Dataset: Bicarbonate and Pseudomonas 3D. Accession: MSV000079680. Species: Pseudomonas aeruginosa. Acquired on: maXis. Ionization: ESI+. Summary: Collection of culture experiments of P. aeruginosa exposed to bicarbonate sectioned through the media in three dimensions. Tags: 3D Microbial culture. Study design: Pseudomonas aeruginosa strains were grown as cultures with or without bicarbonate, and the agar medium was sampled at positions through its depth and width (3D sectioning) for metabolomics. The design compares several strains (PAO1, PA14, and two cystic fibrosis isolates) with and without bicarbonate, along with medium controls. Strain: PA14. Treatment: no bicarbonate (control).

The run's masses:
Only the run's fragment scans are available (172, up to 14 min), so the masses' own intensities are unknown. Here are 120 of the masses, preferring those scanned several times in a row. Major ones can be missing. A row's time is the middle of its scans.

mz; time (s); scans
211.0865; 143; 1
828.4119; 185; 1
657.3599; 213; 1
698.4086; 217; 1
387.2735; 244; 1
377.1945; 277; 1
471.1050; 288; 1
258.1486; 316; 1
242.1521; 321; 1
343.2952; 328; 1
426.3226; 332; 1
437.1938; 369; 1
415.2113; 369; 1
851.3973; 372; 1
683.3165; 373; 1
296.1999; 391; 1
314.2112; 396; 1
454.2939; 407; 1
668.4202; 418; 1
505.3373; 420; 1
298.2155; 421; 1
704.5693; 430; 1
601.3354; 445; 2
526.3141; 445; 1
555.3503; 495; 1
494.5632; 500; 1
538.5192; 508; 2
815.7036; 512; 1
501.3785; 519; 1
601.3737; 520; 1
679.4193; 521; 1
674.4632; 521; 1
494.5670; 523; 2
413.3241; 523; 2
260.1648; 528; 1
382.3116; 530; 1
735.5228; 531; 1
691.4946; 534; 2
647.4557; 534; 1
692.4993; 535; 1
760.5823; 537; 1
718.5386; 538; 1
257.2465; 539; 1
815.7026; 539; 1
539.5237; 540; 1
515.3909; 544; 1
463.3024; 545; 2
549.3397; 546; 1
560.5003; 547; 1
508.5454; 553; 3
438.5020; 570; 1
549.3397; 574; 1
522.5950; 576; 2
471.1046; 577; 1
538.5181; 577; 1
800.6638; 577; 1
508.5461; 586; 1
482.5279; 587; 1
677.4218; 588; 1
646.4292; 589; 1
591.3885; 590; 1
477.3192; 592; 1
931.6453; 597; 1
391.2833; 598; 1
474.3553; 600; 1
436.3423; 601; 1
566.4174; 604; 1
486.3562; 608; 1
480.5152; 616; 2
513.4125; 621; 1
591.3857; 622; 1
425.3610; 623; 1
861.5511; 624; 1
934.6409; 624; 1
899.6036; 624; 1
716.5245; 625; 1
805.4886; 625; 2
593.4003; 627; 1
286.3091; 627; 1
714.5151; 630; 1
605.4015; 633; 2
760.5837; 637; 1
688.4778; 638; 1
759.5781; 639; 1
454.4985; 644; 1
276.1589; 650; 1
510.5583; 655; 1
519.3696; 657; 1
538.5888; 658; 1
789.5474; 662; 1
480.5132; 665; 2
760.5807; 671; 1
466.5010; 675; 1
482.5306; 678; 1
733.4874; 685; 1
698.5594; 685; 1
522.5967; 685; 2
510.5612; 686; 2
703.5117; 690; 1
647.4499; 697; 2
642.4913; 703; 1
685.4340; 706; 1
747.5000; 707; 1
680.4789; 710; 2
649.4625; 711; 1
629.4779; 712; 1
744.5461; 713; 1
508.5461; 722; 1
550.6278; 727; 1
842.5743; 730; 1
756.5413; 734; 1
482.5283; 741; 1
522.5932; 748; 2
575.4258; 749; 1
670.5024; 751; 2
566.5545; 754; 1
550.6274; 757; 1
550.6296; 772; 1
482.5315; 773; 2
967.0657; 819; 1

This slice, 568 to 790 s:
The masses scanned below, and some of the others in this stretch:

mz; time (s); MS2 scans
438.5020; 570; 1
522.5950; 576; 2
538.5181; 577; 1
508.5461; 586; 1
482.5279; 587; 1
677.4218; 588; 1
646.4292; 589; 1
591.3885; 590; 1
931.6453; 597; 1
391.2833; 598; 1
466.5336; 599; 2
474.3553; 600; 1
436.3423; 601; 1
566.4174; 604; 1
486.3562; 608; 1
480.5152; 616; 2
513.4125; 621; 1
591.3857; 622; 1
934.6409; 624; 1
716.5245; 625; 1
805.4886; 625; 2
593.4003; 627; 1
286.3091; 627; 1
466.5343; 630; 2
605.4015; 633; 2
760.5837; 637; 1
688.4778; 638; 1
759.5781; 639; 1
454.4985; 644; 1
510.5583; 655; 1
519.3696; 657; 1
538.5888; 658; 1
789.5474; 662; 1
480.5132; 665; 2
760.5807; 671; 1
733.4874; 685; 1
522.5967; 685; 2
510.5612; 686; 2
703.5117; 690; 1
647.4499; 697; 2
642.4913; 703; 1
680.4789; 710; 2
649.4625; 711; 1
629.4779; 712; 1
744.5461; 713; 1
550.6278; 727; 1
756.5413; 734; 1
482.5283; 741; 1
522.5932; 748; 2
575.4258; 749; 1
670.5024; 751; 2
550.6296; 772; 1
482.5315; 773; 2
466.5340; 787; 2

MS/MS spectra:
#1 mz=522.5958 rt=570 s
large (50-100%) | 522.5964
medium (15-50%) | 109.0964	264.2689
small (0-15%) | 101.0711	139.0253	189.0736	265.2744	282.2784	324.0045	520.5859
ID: Best ion formula, uncertain: C36H76N+.

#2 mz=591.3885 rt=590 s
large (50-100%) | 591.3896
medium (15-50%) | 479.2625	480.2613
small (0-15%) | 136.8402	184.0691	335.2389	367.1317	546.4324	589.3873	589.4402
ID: Best ion formula, uncertain: C34H55O8+.

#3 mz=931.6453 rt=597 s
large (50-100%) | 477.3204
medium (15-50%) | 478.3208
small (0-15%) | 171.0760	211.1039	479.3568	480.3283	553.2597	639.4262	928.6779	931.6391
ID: Likely formula C26H46O6 ([2M+Na]+, ion C52H92NaO12+). Another ion of the same compound would help confirm this. Estimated probability 0.70.
Fragment ions:
  m/z 479.3568 C25H51O8+
  m/z 931.6391 C52H92NaO12+ precursor

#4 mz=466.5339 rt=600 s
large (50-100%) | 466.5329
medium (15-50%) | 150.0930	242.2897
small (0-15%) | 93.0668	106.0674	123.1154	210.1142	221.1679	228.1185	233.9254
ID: Best ion formula, uncertain: C32H68N+. This scan alone may not settle the call.

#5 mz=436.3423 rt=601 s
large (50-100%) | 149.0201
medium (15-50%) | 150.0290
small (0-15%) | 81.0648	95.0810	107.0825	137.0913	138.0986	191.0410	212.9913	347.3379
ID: Best ion formula, uncertain: C26H46NO4+. This scan alone may not settle the call. Some main peaks are unassigned, so the spectrum may be mixed.

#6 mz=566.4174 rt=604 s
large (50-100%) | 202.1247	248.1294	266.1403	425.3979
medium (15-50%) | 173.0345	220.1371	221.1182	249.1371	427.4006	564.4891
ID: Lipid: LPE 24:0 (C29H60NO7P, [M+H]+).
Fragment ions:
  m/z 173.0345 C7H10O3P+
  m/z 221.1182 C13H17O3+
  m/z 248.1294 C14H18NO3+
  m/z 249.1371 C14H19NO3+•
  m/z 266.1403 C14H20NO4+
  m/z 425.3979 C27H53O3+

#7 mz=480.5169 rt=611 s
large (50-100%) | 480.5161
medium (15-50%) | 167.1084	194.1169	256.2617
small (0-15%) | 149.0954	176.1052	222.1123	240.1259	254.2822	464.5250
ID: Best ion formula, uncertain: C32H66NO+. This scan alone may not settle the call.

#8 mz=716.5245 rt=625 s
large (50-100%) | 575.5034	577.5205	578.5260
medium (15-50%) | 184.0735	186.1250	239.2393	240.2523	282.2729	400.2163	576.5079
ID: Best ion formula, uncertain: C39H75NO8P+.

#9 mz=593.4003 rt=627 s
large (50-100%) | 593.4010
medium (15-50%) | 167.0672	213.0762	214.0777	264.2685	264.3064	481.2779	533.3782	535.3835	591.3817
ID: Precursor loses C2H4O2 to 533.3782. No formula scored well. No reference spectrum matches.

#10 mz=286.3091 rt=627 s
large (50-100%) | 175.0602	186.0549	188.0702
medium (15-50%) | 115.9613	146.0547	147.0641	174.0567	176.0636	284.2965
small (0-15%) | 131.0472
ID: No formula scored well. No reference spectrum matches.

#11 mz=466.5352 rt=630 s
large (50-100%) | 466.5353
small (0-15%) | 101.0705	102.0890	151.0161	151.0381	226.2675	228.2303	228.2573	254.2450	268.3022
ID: Best ion formula, uncertain: C32H68N+.

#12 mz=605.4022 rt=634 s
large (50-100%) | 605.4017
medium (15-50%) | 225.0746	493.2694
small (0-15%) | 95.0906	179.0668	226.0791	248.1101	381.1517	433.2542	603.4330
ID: Best ion formula, uncertain: C33H58NaO8+. Another ion of the same compound would help confirm this.

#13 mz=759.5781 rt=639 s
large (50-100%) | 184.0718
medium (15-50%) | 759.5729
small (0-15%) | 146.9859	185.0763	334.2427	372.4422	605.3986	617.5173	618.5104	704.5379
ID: Tentatively the lipid SM 40:6;O2 (C45H81N2O6P, [M+H-H2O]+). Estimated probability 0.64.
Fragment ions:
  m/z 184.0718 C5H15NO4P+
  m/z 704.5379 C42H75NO5P+ (C3H5N lost)
  m/z 759.5729 C45H80N2O5P+ precursor

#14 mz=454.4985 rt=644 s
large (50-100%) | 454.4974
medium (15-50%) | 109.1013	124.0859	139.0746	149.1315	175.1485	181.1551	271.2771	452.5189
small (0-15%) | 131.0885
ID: Best ion formula, uncertain: C30H64NO+. Some main peaks are unassigned, so the spectrum may be mixed.

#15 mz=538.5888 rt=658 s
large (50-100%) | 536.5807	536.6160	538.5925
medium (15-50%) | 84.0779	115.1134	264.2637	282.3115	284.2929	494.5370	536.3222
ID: Best ion formula, uncertain: C36H76NO+. This scan alone may not settle the call. Some main peaks are unassigned, so the spectrum may be mixed.

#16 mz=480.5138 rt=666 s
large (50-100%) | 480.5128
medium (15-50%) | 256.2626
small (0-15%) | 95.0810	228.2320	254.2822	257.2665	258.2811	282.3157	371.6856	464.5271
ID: Best ion formula, uncertain: C32H66NO+.

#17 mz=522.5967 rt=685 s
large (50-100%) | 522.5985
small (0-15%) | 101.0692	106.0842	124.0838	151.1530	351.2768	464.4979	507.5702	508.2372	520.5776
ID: Best ion formula, uncertain: C36H76N+.

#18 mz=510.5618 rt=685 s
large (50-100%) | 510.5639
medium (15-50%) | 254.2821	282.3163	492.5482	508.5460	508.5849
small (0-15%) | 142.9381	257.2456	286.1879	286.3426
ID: Best ion formula, uncertain: C34H72NO+. This scan alone may not settle the call.

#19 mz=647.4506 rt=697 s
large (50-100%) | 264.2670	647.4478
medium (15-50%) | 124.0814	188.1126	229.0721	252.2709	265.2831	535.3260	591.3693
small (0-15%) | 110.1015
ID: No formula scored well. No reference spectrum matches.

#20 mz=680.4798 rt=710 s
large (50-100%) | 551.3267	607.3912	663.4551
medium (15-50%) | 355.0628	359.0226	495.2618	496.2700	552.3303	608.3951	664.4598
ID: Tentatively Tris(2,4-di-tert-butylphenyl)phosphate, CC(C)(C)c1ccc(OP(=O)(Oc2ccc(C(C)(C)C)cc2C(C)(C)C)Oc2ccc(C(C)(C)C)cc2C(C)(C)C)c(C(C)(C)C)c1 or a related isomer (C42H63O4P, [M+NH4]+). Estimated probability 0.57.
Fragment ions:
  m/z 495.2618 C30H40O4P+
  m/z 496.2700 C30H41O4P+•
  m/z 551.3267 C34H48O4P+
  m/z 607.3912 C38H56O4P+ (C4H11N lost)
  m/z 663.4551 C42H64O4P+ (NH3 lost)
Structure candidates for C42H63O4P [M+NH4]+, most likely first:
  0.43 Tris(2,4-di-tert-butylphenyl)phosphate, CC(C)(C)c1ccc(OP(=O)(Oc2ccc(C(C)(C)C)cc2C(C)(C)C)Oc2ccc(C(C)(C)C)cc2C(C)(C)C)c(C(C)(C)C)c1
  0.57 none of these

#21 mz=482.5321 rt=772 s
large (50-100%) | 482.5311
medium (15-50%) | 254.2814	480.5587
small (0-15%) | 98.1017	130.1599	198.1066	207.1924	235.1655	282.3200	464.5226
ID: Ion formula C32H68NO+; adduct and structure open. This scan alone may not settle the call.

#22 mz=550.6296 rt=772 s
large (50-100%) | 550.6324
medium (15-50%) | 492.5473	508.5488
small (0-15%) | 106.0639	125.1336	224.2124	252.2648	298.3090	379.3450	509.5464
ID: Best ion formula, uncertain: C38H80N+. Some main peaks are unassigned, so the spectrum may be mixed.

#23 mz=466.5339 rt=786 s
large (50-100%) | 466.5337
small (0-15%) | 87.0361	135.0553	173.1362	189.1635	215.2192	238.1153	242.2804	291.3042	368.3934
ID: Best ion formula, uncertain: C32H68N+.

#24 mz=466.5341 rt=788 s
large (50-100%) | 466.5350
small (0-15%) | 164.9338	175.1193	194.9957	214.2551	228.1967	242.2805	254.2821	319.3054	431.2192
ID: Best ion formula, uncertain: C32H68N+.

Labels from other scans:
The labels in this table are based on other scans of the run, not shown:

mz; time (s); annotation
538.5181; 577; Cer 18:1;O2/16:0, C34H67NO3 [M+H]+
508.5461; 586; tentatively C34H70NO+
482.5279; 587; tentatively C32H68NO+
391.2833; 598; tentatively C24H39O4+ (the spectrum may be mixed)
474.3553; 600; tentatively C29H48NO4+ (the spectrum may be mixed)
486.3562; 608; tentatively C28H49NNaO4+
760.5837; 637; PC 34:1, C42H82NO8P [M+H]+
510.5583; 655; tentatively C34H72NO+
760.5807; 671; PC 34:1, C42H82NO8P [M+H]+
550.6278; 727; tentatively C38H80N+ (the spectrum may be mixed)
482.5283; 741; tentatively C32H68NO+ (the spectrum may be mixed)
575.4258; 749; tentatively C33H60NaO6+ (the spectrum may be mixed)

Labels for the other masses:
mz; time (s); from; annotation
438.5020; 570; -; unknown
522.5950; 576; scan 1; tentatively C36H76N+
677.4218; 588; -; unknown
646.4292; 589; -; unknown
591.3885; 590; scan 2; tentatively C34H55O8+
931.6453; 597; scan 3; probably C26H46O6 [2M+Na]+
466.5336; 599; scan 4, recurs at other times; tentatively C32H68N+ (perhaps background, or a peak's tail)
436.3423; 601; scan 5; tentatively C26H46NO4+ (the spectrum may be mixed)
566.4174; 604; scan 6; LPE 24:0, C29H60NO7P [M+H]+
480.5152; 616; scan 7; tentatively C32H66NO+
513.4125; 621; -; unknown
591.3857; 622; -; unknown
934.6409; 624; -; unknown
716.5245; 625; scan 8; tentatively C39H75NO8P+
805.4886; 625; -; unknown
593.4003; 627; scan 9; unknown
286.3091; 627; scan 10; unknown
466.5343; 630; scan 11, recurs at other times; tentatively C32H68N+ (perhaps background, or a peak's tail)
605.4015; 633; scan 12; tentatively C33H58NaO8+
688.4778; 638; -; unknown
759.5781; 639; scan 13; tentatively SM 40:6;O2, C45H81N2O6P [M+H-H2O]+
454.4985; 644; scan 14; tentatively C30H64NO+ (the spectrum may be mixed)
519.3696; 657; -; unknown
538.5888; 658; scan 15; tentatively C36H76NO+ (the spectrum may be mixed)
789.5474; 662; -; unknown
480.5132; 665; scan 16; tentatively C32H66NO+
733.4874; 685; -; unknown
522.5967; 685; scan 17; tentatively C36H76N+
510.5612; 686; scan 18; tentatively C34H72NO+
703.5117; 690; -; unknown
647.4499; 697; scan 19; unknown
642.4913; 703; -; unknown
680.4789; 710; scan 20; tentatively Tris(2,4-di-tert-butylphenyl)phosphate or an isomer, C42H63O4P [M+NH4]+, usually a lab contaminant
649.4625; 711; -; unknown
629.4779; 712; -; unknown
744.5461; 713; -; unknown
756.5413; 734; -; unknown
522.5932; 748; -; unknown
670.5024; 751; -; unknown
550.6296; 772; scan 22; tentatively C38H80N+ (the spectrum may be mixed)
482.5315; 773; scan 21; probably C32H68NO+
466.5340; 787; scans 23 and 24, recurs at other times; tentatively C32H68N+ (perhaps background, or a peak's tail)